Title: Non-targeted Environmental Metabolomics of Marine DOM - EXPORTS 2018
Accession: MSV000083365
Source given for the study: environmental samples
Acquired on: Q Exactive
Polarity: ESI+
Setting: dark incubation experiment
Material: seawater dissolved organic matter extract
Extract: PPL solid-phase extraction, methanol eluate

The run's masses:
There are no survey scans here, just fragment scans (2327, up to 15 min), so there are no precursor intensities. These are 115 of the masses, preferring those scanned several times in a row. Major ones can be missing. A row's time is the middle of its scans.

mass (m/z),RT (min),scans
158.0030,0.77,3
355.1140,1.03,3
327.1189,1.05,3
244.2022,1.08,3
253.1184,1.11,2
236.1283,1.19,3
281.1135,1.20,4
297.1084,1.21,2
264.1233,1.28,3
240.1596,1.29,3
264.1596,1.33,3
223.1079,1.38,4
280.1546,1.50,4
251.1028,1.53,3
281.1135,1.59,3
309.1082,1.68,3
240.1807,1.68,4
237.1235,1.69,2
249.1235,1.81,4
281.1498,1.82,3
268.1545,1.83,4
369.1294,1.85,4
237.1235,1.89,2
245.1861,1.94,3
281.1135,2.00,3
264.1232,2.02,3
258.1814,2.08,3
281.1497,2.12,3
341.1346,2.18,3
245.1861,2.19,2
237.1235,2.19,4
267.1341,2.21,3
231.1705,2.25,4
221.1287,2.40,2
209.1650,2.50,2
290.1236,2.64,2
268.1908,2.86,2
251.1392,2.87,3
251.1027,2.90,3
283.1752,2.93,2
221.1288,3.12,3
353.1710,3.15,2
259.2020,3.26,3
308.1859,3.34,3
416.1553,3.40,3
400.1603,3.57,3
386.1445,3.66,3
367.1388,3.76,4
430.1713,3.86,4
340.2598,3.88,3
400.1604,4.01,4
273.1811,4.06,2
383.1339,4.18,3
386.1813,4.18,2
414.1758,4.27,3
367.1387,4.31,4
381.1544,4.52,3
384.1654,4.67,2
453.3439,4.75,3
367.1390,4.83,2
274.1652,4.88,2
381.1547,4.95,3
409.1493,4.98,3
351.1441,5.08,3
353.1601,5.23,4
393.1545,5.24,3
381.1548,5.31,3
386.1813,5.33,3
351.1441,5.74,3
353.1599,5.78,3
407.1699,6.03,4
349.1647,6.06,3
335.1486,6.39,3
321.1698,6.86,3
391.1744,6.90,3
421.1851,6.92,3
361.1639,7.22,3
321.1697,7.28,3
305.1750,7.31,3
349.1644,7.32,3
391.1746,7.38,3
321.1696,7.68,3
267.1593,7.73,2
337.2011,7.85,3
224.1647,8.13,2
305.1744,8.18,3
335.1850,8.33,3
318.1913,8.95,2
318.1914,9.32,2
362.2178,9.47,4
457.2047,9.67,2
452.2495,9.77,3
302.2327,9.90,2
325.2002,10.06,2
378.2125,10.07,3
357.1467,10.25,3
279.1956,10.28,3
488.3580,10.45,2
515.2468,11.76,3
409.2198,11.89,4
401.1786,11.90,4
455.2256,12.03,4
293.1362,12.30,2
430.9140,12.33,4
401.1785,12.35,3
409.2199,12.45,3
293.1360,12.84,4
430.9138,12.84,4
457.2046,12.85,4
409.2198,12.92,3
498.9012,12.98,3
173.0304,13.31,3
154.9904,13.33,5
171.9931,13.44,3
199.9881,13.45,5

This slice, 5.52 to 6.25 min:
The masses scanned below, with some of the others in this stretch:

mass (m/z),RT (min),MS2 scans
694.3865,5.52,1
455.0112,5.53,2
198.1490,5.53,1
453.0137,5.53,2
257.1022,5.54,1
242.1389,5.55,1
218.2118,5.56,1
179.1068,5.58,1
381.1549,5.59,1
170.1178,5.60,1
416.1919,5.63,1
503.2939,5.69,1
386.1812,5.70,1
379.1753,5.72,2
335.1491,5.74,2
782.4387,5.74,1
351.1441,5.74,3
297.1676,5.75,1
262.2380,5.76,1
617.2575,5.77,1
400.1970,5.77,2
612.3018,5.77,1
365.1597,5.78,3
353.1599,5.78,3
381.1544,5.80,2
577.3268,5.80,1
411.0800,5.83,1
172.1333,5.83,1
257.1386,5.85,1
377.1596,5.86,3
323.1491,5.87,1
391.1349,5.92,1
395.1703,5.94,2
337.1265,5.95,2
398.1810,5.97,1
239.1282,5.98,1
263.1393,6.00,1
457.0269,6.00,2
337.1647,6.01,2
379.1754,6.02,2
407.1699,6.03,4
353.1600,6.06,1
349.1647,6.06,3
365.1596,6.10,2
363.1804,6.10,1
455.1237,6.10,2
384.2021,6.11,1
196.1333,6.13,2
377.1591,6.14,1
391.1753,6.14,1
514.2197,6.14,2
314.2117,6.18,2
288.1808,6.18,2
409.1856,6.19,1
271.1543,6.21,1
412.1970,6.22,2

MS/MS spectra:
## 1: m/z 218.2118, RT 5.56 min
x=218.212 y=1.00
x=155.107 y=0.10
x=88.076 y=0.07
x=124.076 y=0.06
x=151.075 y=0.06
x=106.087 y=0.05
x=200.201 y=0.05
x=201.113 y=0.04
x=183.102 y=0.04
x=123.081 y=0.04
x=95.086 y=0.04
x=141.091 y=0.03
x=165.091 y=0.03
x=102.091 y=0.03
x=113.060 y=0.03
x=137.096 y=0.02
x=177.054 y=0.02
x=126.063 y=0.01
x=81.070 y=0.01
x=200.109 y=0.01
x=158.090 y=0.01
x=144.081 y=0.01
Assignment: Best ion formula, uncertain: C12H28NO2+.

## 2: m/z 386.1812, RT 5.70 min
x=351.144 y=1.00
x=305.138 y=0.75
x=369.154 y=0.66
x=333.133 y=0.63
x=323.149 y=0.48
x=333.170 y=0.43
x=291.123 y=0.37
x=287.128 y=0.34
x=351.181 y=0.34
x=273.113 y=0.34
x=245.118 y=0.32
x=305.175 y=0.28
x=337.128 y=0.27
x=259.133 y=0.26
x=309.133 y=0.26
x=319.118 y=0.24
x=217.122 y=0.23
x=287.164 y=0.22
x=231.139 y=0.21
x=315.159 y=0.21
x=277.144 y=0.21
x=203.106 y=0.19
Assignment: C18H28NO8+; most likely C18H24O8 as [M+NH4]+. No structure assigned.
Assigned peaks:
203.106: C13H15O2+
217.122: C14H17O2+
231.139: C15H19O2+
245.118: C15H17O3+
259.133: C16H19O3+
273.113: C16H17O4+
277.144: C16H21O4+
287.128: C17H19O4+
291.123: C16H19O5+
305.138: C17H21O5+
309.133: C16H21O6+
319.118: C17H19O6+
323.149: C17H23O6+
333.133: C18H21O6+
337.128: C17H21O7+
351.144: C18H23O7+
369.154: C18H25O8+

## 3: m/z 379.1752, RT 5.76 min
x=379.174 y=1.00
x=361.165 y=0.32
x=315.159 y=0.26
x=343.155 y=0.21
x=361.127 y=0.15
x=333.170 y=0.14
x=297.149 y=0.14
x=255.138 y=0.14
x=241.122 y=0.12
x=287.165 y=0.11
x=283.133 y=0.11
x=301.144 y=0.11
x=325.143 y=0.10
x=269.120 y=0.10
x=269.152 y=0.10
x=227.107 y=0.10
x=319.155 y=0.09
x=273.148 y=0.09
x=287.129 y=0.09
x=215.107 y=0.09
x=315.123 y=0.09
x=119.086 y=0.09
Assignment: C20H27O7+; most likely C20H26O7 as [M+H]+. No structure assigned.
Assigned peaks:
119.086: C9H11+
215.107: C14H15O2+
227.107: C15H15O2+
241.122: C16H17O2+
255.138: C17H19O2+
273.148: C17H21O3+
283.133: C18H19O3+
287.129: C17H19O4+
287.165: C18H23O3+
297.149: C19H21O3+
301.144: C18H21O4+
315.123: C18H19O5+
315.159: C19H23O4+
319.155: C18H23O5+
325.143: C20H21O4+
333.170: C19H25O5+
343.155: C20H23O5+
361.165: C20H25O6+
379.174: C20H27O7+ precursor

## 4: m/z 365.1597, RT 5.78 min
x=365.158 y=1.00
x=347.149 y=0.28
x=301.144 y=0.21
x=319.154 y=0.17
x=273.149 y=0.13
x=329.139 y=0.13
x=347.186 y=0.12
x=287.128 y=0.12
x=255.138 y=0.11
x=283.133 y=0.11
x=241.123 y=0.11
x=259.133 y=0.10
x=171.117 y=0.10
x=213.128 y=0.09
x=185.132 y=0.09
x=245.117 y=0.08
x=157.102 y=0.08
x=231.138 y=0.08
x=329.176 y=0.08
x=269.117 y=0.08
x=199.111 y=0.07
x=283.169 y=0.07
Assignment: The ion is C19H25O7+.
Assigned peaks:
157.102: C12H13+
171.117: C13H15+
185.132: C14H17+
199.111: C14H15O+
213.128: C15H17O+
231.138: C15H19O2+
241.123: C16H17O2+
245.117: C15H17O3+
255.138: C17H19O2+
259.133: C16H19O3+
269.117: C17H17O3+
273.149: C17H21O3+
283.133: C18H19O3+
287.128: C17H19O4+
301.144: C18H21O4+
319.154: C18H23O5+
329.139: C19H21O5+
347.149: C19H23O6+
365.158: C19H25O7+ precursor

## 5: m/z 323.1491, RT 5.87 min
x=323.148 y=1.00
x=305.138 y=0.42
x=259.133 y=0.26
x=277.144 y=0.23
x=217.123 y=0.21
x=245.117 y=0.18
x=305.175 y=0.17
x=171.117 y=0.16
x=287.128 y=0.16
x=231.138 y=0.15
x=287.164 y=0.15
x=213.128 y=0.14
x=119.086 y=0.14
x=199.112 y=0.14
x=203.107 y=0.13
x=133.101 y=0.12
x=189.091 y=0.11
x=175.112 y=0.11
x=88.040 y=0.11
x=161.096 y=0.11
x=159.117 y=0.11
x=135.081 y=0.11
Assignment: The ion is C17H23O6+.
Assigned peaks:
119.086: C9H11+
133.101: C10H13+
135.081: C9H11O+
159.117: C12H15+
161.096: C11H13O+
171.117: C13H15+
175.112: C12H15O+
189.091: C12H13O2+
199.112: C14H15O+
203.107: C13H15O2+
213.128: C15H17O+
217.123: C14H17O2+
231.138: C15H19O2+
245.117: C15H17O3+
259.133: C16H19O3+
277.144: C16H21O4+
287.128: C17H19O4+
305.138: C17H21O5+
323.148: C17H23O6+ precursor

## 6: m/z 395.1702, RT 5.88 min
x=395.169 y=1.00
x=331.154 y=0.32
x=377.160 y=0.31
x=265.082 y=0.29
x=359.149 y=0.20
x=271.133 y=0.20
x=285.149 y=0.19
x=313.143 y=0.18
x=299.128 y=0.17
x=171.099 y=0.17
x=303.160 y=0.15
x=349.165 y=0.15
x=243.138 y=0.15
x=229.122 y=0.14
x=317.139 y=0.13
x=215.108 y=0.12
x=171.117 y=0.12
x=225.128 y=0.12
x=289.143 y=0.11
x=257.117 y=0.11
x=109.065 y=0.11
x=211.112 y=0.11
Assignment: C20H27O8+; most likely C20H26O8 as [M+H]+. No structure assigned.
Assigned peaks:
109.065: C7H9O+
171.117: C13H15+
211.112: C15H15O+
215.108: C14H15O2+
225.128: C16H17O+
229.122: C15H17O2+
243.138: C16H19O2+
257.117: C16H17O3+
271.133: C17H19O3+
285.149: C18H21O3+
289.143: C17H21O4+
299.128: C18H19O4+
303.160: C18H23O4+
313.143: C19H21O4+
317.139: C18H21O5+
331.154: C19H23O5+
349.165: C19H25O6+
359.149: C20H23O6+
377.160: C20H25O7+
395.169: C20H27O8+ precursor

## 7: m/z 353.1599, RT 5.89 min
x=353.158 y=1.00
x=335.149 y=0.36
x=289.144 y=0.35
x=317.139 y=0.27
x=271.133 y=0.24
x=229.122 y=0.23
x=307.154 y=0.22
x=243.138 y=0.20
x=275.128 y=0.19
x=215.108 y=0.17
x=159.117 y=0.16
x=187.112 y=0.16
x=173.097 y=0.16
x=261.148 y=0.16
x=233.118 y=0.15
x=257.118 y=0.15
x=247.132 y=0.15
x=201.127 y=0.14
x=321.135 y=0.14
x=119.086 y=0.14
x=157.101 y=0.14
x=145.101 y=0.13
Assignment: C18H25O7+; most likely C18H24O7 as [M+H]+. No structure assigned.
Assigned peaks:
119.086: C9H11+
145.101: C11H13+
157.101: C12H13+
159.117: C12H15+
173.097: C12H13O+
187.112: C13H15O+
201.127: C14H17O+
215.108: C14H15O2+
229.122: C15H17O2+
233.118: C14H17O3+
243.138: C16H19O2+
247.132: C15H19O3+
257.118: C16H17O3+
261.148: C16H21O3+
271.133: C17H19O3+
275.128: C16H19O4+
289.144: C17H21O4+
307.154: C17H23O5+
317.139: C18H21O5+
335.149: C18H23O6+
353.158: C18H25O7+ precursor

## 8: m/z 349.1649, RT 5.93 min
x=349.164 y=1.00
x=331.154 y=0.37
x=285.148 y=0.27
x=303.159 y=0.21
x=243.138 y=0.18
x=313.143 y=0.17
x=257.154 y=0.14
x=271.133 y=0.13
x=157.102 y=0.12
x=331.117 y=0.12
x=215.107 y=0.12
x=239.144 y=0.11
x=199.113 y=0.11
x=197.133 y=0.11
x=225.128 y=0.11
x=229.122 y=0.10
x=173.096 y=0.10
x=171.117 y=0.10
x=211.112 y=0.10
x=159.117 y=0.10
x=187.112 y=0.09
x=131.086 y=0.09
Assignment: The ion is C19H25O6+.
Assigned peaks:
131.086: C10H11+
157.102: C12H13+
159.117: C12H15+
171.117: C13H15+
173.096: C12H13O+
187.112: C13H15O+
197.133: C15H17+
199.113: C14H15O+
211.112: C15H15O+
215.107: C14H15O2+
225.128: C16H17O+
229.122: C15H17O2+
239.144: C17H19O+
243.138: C16H19O2+
257.154: C17H21O2+
271.133: C17H19O3+
285.148: C18H21O3+
303.159: C18H23O4+
313.143: C19H21O4+
331.154: C19H23O5+
349.164: C19H25O6+ precursor

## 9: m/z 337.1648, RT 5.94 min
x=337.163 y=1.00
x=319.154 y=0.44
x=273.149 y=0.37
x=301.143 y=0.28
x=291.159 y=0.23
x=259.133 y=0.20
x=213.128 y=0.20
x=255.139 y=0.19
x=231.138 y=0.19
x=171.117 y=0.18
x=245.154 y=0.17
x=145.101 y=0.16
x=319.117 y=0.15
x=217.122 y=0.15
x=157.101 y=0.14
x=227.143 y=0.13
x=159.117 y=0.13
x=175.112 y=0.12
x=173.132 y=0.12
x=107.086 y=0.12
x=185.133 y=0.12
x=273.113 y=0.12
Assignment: C18H25O6+; most likely C18H24O6 as [M+H]+. No structure assigned.
Assigned peaks:
107.086: C8H11+
145.101: C11H13+
157.101: C12H13+
159.117: C12H15+
171.117: C13H15+
173.132: C13H17+
175.112: C12H15O+
185.133: C14H17+
213.128: C15H17O+
217.122: C14H17O2+
227.143: C16H19O+
231.138: C15H19O2+
245.154: C16H21O2+
255.139: C17H19O2+
259.133: C16H19O3+
273.113: C16H17O4+
273.149: C17H21O3+
291.159: C17H23O4+
301.143: C18H21O4+
319.154: C18H23O5+
337.163: C18H25O6+ precursor

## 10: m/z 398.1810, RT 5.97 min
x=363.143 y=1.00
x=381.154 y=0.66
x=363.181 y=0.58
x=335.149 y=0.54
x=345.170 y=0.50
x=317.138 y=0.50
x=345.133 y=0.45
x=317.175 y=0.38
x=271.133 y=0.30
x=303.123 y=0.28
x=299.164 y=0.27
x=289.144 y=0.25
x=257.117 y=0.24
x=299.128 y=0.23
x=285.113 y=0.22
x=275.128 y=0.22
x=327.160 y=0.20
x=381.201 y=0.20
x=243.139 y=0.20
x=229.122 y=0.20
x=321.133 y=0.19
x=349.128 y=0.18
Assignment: C19H28NO8+; most likely C19H24O8 as [M+NH4]+. No structure assigned.
Assigned peaks:
229.122: C15H17O2+
243.139: C16H19O2+
257.117: C16H17O3+
271.133: C17H19O3+
275.128: C16H19O4+
285.113: C17H17O4+
289.144: C17H21O4+
299.128: C18H19O4+
303.123: C17H19O5+
317.138: C18H21O5+
321.133: C17H21O6+
335.149: C18H23O6+
345.133: C19H21O6+
349.128: C18H21O7+
363.143: C19H23O7+
381.154: C19H25O8+

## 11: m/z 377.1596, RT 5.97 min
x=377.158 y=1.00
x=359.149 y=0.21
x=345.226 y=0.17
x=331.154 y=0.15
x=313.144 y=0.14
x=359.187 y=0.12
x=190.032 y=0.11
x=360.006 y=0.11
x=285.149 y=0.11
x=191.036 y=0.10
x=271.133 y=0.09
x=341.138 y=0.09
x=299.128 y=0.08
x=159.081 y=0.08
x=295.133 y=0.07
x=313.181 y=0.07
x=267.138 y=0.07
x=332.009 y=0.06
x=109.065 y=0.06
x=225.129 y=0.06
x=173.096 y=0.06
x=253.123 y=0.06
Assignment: The ion is C20H25O7+.
Assigned peaks:
109.065: C7H9O+
159.081: C11H11O+
173.096: C12H13O+
253.123: C17H17O2+
267.138: C18H19O2+
271.133: C17H19O3+
285.149: C18H21O3+
295.133: C19H19O3+
299.128: C18H19O4+
313.144: C19H21O4+
331.154: C19H23O5+
341.138: C20H21O5+
359.149: C20H23O6+
377.158: C20H25O7+ precursor

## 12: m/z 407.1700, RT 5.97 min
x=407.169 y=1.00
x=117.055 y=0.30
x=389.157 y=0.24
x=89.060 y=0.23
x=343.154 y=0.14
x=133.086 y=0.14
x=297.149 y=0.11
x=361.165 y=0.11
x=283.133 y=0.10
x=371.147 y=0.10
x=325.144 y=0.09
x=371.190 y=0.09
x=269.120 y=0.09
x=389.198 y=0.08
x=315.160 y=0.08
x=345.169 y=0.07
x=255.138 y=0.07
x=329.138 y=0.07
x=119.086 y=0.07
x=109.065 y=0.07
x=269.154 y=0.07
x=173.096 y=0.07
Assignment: The ion is C21H27O8+.
Assigned peaks:
89.060: C4H9O2+
109.065: C7H9O+
117.055: C5H9O3+
119.086: C9H11+
133.086: C6H13O3+
173.096: C12H13O+
255.138: C17H19O2+
269.154: C18H21O2+
283.133: C18H19O3+
297.149: C19H21O3+
315.160: C19H23O4+
325.144: C20H21O4+
329.138: C19H21O5+
343.154: C20H23O5+
345.169: C20H25O5+
361.165: C20H25O6+
407.169: C21H27O8+ precursor

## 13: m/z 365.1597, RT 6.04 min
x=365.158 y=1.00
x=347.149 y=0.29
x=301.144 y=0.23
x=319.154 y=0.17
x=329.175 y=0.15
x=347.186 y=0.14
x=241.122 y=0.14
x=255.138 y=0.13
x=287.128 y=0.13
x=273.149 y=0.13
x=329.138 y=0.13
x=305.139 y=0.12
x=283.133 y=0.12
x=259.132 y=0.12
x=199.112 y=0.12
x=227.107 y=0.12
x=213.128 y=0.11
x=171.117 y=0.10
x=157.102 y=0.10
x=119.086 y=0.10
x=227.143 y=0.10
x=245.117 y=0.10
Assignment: C19H25O7+; most likely C19H24O7 as [M+H]+. No structure assigned.
Assigned peaks:
119.086: C9H11+
157.102: C12H13+
171.117: C13H15+
199.112: C14H15O+
213.128: C15H17O+
227.107: C15H15O2+
227.143: C16H19O+
241.122: C16H17O2+
245.117: C15H17O3+
255.138: C17H19O2+
259.132: C16H19O3+
273.149: C17H21O3+
283.133: C18H19O3+
287.128: C17H19O4+
301.144: C18H21O4+
305.139: C17H21O5+
319.154: C18H23O5+
329.138: C19H21O5+
347.149: C19H23O6+
365.158: C19H25O7+ precursor

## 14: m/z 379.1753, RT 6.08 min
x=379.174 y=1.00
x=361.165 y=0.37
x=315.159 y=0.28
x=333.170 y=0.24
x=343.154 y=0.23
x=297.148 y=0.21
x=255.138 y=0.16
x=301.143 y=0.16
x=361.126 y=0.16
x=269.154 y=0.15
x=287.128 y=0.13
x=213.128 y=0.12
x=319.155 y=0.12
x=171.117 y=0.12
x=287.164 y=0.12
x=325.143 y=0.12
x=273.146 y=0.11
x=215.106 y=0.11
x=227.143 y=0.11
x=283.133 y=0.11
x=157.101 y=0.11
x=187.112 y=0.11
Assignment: C20H27O7+; most likely C20H26O7 as [M+H]+. No structure assigned.
Assigned peaks:
157.101: C12H13+
171.117: C13H15+
187.112: C13H15O+
213.128: C15H17O+
215.106: C14H15O2+
227.143: C16H19O+
255.138: C17H19O2+
269.154: C18H21O2+
283.133: C18H19O3+
287.128: C17H19O4+
287.164: C18H23O3+
297.148: C19H21O3+
301.143: C18H21O4+
315.159: C19H23O4+
319.155: C18H23O5+
325.143: C20H21O4+
333.170: C19H25O5+
343.154: C20H23O5+
361.165: C20H25O6+
379.174: C20H27O7+ precursor

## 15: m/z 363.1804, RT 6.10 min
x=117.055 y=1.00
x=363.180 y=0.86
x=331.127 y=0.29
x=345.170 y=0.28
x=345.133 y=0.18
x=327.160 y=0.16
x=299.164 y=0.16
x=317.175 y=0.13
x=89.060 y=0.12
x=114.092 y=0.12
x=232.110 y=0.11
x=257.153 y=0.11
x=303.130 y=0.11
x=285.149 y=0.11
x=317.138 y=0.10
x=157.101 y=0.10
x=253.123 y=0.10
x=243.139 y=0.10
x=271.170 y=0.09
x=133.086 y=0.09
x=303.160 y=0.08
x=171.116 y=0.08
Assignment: The ion is C20H27O6+. Possibly formed in the source.
Assigned peaks:
89.060: C4H9O2+
117.055: C5H9O3+
133.086: C6H13O3+
157.101: C12H13+
171.116: C13H15+
232.110: C14H16O3+•
243.139: C16H19O2+
253.123: C17H17O2+
257.153: C17H21O2+
271.170: C18H23O2+
285.149: C18H21O3+
299.164: C19H23O3+
303.160: C18H23O4+
317.138: C18H21O5+
317.175: C19H25O4+
327.160: C20H23O4+
345.170: C20H25O5+
363.180: C20H27O6+ precursor

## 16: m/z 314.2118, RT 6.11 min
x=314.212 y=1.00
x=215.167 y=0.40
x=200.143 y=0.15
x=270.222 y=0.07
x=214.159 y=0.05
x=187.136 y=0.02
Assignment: C20H28NO2+; most likely C20H27NO2 as [M+H]+. No structure assigned.
Assigned peaks:
200.143: C14H18N+
214.159: C15H20N+
215.167: C15H21N+•
270.222: C19H28N+
314.212: C20H28NO2+ precursor

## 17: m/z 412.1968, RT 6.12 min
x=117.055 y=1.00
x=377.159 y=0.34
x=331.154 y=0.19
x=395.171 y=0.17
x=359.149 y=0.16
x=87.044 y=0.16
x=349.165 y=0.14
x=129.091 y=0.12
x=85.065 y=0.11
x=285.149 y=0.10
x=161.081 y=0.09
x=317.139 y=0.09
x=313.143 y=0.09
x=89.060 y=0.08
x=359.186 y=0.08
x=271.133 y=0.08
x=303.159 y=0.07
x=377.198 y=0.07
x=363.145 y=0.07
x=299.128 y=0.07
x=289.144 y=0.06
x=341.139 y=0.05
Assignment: C20H30NO8+; most likely C20H26O8 as [M+NH4]+. No structure assigned.
Assigned peaks:
85.065: C5H9O+
87.044: C4H7O2+
89.060: C4H9O2+
117.055: C5H9O3+
129.091: C7H13O2+
161.081: C7H13O4+
271.133: C17H19O3+
285.149: C18H21O3+
289.144: C17H21O4+
299.128: C18H19O4+
303.159: C18H23O4+
313.143: C19H21O4+
317.139: C18H21O5+
331.154: C19H23O5+
341.139: C20H21O5+
349.165: C19H25O6+
359.149: C20H23O6+
363.145: C19H23O7+
377.159: C20H25O7+
395.171: C20H27O8+

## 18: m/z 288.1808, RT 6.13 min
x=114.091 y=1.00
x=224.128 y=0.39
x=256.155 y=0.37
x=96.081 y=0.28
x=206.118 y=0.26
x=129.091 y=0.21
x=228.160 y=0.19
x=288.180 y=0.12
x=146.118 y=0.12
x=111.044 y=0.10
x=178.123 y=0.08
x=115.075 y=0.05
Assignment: C14H26NO5+; most likely C14H25NO5 as [M+H]+. No structure assigned. Class: Fatty Acyls.
Assigned peaks:
96.081: C6H10N+
111.044: C6H7O2+
114.091: C6H12NO+
115.075: C6H11O2+
129.091: C7H13O2+
146.118: C7H16NO2+
178.123: C11H16NO+
206.118: C12H16NO2+
224.128: C12H18NO3+
228.160: C12H22NO3+
256.155: C13H22NO4+
288.180: C14H26NO5+ precursor
Structure candidates for C14H25NO5 [M+H]+, most likely first:
10% COC(=O)CCCCCNC(=O)CCCCCC(=O)O (in silico)
5% COC(=O)CCCCCNC(=O)CCCCC(=O)OC (in silico)
85% other

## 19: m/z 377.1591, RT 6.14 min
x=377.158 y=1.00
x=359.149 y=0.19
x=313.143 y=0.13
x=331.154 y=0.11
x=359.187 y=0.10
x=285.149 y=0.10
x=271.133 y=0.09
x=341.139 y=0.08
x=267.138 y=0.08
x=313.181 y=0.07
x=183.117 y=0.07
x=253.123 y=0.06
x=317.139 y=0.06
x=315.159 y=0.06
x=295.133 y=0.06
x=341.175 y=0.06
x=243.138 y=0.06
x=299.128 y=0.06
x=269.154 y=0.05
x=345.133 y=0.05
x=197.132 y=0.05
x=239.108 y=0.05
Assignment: The ion is C20H25O7+.
Assigned peaks:
183.117: C14H15+
197.132: C15H17+
243.138: C16H19O2+
253.123: C17H17O2+
267.138: C18H19O2+
269.154: C18H21O2+
271.133: C17H19O3+
285.149: C18H21O3+
295.133: C19H19O3+
299.128: C18H19O4+
313.143: C19H21O4+
315.159: C19H23O4+
317.139: C18H21O5+
331.154: C19H23O5+
341.139: C20H21O5+
345.133: C19H21O6+
359.149: C20H23O6+
377.158: C20H25O7+ precursor

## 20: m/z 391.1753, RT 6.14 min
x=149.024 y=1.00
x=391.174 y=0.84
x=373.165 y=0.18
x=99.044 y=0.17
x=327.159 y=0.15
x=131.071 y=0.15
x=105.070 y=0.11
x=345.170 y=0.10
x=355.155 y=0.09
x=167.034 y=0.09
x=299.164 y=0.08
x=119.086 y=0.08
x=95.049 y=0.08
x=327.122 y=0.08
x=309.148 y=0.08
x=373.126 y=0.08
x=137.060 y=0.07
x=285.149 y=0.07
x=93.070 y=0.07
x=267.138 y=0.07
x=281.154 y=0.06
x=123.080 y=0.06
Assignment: The ion is C21H27O7+.
Assigned peaks:
93.070: C7H9+
95.049: C6H7O+
99.044: C5H7O2+
105.070: C8H9+
119.086: C9H11+
131.071: C6H11O3+
137.060: C8H9O2+
149.024: C8H5O3+
167.034: C8H7O4+
267.138: C18H19O2+
281.154: C19H21O2+
285.149: C18H21O3+
299.164: C19H23O3+
309.148: C20H21O3+
327.122: C19H19O5+
327.159: C20H23O4+
345.170: C20H25O5+
355.155: C21H23O5+
373.165: C21H25O6+
391.174: C21H27O7+ precursor

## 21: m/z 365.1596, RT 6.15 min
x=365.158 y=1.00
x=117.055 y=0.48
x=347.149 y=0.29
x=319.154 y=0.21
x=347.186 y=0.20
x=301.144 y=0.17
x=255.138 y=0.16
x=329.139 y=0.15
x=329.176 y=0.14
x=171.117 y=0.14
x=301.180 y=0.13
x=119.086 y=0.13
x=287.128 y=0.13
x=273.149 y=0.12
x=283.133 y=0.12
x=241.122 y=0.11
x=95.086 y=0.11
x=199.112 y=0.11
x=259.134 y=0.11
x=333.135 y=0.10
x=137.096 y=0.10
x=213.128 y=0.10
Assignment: The ion is C19H25O7+.
Assigned peaks:
95.086: C7H11+
117.055: C5H9O3+
119.086: C9H11+
137.096: C9H13O+
171.117: C13H15+
199.112: C14H15O+
213.128: C15H17O+
241.122: C16H17O2+
255.138: C17H19O2+
259.134: C16H19O3+
273.149: C17H21O3+
283.133: C18H19O3+
287.128: C17H19O4+
301.144: C18H21O4+
319.154: C18H23O5+
329.139: C19H21O5+
347.149: C19H23O6+
365.158: C19H25O7+ precursor

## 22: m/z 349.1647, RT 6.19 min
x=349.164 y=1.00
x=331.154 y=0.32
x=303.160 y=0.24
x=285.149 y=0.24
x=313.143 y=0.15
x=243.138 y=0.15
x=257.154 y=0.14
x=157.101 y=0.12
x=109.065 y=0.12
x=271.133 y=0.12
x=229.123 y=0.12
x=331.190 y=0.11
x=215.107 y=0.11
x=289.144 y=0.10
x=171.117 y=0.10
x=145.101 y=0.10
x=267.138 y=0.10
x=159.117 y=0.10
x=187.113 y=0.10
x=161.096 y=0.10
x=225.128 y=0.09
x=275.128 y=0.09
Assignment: The ion is C19H25O6+.
Assigned peaks:
109.065: C7H9O+
145.101: C11H13+
157.101: C12H13+
159.117: C12H15+
161.096: C11H13O+
171.117: C13H15+
187.113: C13H15O+
215.107: C14H15O2+
225.128: C16H17O+
229.123: C15H17O2+
243.138: C16H19O2+
257.154: C17H21O2+
267.138: C18H19O2+
271.133: C17H19O3+
275.128: C16H19O4+
285.149: C18H21O3+
289.144: C17H21O4+
303.160: C18H23O4+
313.143: C19H21O4+
331.154: C19H23O5+
349.164: C19H25O6+ precursor

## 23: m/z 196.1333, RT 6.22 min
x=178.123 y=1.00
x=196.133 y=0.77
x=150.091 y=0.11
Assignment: The ion is C11H18NO2+.
Assigned peaks:
150.091: C9H12NO+
178.123: C11H16NO+
196.133: C11H18NO2+ precursor

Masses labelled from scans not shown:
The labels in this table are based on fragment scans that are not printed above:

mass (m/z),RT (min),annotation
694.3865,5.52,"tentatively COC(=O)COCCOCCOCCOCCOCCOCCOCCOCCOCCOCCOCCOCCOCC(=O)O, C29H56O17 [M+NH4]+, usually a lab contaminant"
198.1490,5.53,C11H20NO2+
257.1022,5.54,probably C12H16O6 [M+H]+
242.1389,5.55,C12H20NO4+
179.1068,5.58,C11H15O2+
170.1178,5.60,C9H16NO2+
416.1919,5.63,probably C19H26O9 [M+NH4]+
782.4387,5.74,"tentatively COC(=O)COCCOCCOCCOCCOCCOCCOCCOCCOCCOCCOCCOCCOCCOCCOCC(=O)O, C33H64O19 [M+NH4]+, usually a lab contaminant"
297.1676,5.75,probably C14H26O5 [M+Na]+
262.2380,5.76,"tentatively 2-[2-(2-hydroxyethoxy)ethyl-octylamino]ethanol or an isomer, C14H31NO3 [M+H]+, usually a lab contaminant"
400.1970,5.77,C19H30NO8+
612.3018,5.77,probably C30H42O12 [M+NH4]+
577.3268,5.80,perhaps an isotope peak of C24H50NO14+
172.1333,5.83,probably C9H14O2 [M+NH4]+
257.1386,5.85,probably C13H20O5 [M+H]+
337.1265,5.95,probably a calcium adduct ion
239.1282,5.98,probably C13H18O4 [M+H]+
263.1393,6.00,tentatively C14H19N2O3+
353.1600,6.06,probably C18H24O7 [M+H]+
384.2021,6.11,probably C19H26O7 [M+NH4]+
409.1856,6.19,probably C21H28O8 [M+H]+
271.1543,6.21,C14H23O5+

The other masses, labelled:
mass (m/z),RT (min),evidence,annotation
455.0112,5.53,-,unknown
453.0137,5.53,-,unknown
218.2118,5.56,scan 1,tentatively C12H28NO2+
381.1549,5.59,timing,probably [M+H-H2O]+ of the molecule that gives 416.1919 (C19H26O9)
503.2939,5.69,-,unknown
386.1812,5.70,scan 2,probably C18H24O8 [M+NH4]+
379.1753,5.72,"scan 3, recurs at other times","probably C20H26O7 [M+H]+ (perhaps background, or a peak's tail)"
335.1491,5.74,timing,probably [M+H-H2O]+ of the molecule that gives 353.1599 (C18H24O7)
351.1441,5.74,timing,probably [M+H-H2O]+ of the molecule that gives 386.1812 (C18H24O8)
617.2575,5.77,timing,probably [M+Na]+ of the molecule that gives 612.3018 (C30H42O12)
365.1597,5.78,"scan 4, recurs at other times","C19H25O7+ (perhaps background, or a peak's tail)"
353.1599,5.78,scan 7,probably C18H24O7 [M+H]+
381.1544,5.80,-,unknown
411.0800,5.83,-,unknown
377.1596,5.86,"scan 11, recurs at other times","C20H25O7+ (perhaps background, or a peak's tail)"
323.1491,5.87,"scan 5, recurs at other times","C17H23O6+ (perhaps background, or a peak's tail)"
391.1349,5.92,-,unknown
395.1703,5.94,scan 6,probably C20H26O8 [M+H]+
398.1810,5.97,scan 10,probably C19H24O8 [M+NH4]+
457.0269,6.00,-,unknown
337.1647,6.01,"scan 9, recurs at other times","probably C18H24O6 [M+H]+ (perhaps background, or a peak's tail)"
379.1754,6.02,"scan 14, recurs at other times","probably C20H26O7 [M+H]+ (perhaps background, or a peak's tail)"
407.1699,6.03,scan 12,C21H27O8+
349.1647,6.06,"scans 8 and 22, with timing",probably [M+H-H2O]+ of the molecule that gives 384.2021 (C19H26O7)
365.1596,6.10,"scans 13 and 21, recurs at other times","probably C19H24O7 [M+H]+ (perhaps background, or a peak's tail)"
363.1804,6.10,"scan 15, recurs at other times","C20H27O6+ (perhaps background, or a peak's tail)"
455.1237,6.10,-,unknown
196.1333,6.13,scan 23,C11H18NO2+
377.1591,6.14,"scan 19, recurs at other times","C20H25O7+ (perhaps background, or a peak's tail)"
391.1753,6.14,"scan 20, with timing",probably [M+H-H2O]+ of the molecule that gives 409.1856 (C21H28O8)
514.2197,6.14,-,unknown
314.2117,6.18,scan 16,probably C20H27NO2 [M+H]+
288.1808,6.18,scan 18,probably C14H25NO5 [M+H]+
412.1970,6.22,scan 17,probably C20H26O8 [M+NH4]+

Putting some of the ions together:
- At 5.63 min, 2 masses probably come from one molecule, C19H26O9: 416.1919 [M+NH4]+ and 381.1549 [M+H-H2O]+.
- At 5.70 min, 2 masses probably come from one molecule, C18H24O8: 386.1812 [M+NH4]+ and 351.1441 [M+H-H2O]+.
- At 5.77 min, 2 masses probably come from one molecule, C30H42O12: 612.3018 [M+NH4]+ and 617.2575 [M+Na]+.
- At 5.78 min, 2 masses probably come from one molecule, C18H24O7: 353.1599 [M+H]+ and 335.1491 [M+H-H2O]+.
- At 6.11 min, 2 masses probably come from one molecule, C19H26O7: 384.2021 [M+NH4]+ and 349.1647 [M+H-H2O]+.
- At 6.19 min, 2 masses probably come from one molecule, C21H28O8: 409.1856 [M+H]+ and 391.1753 [M+H-H2O]+.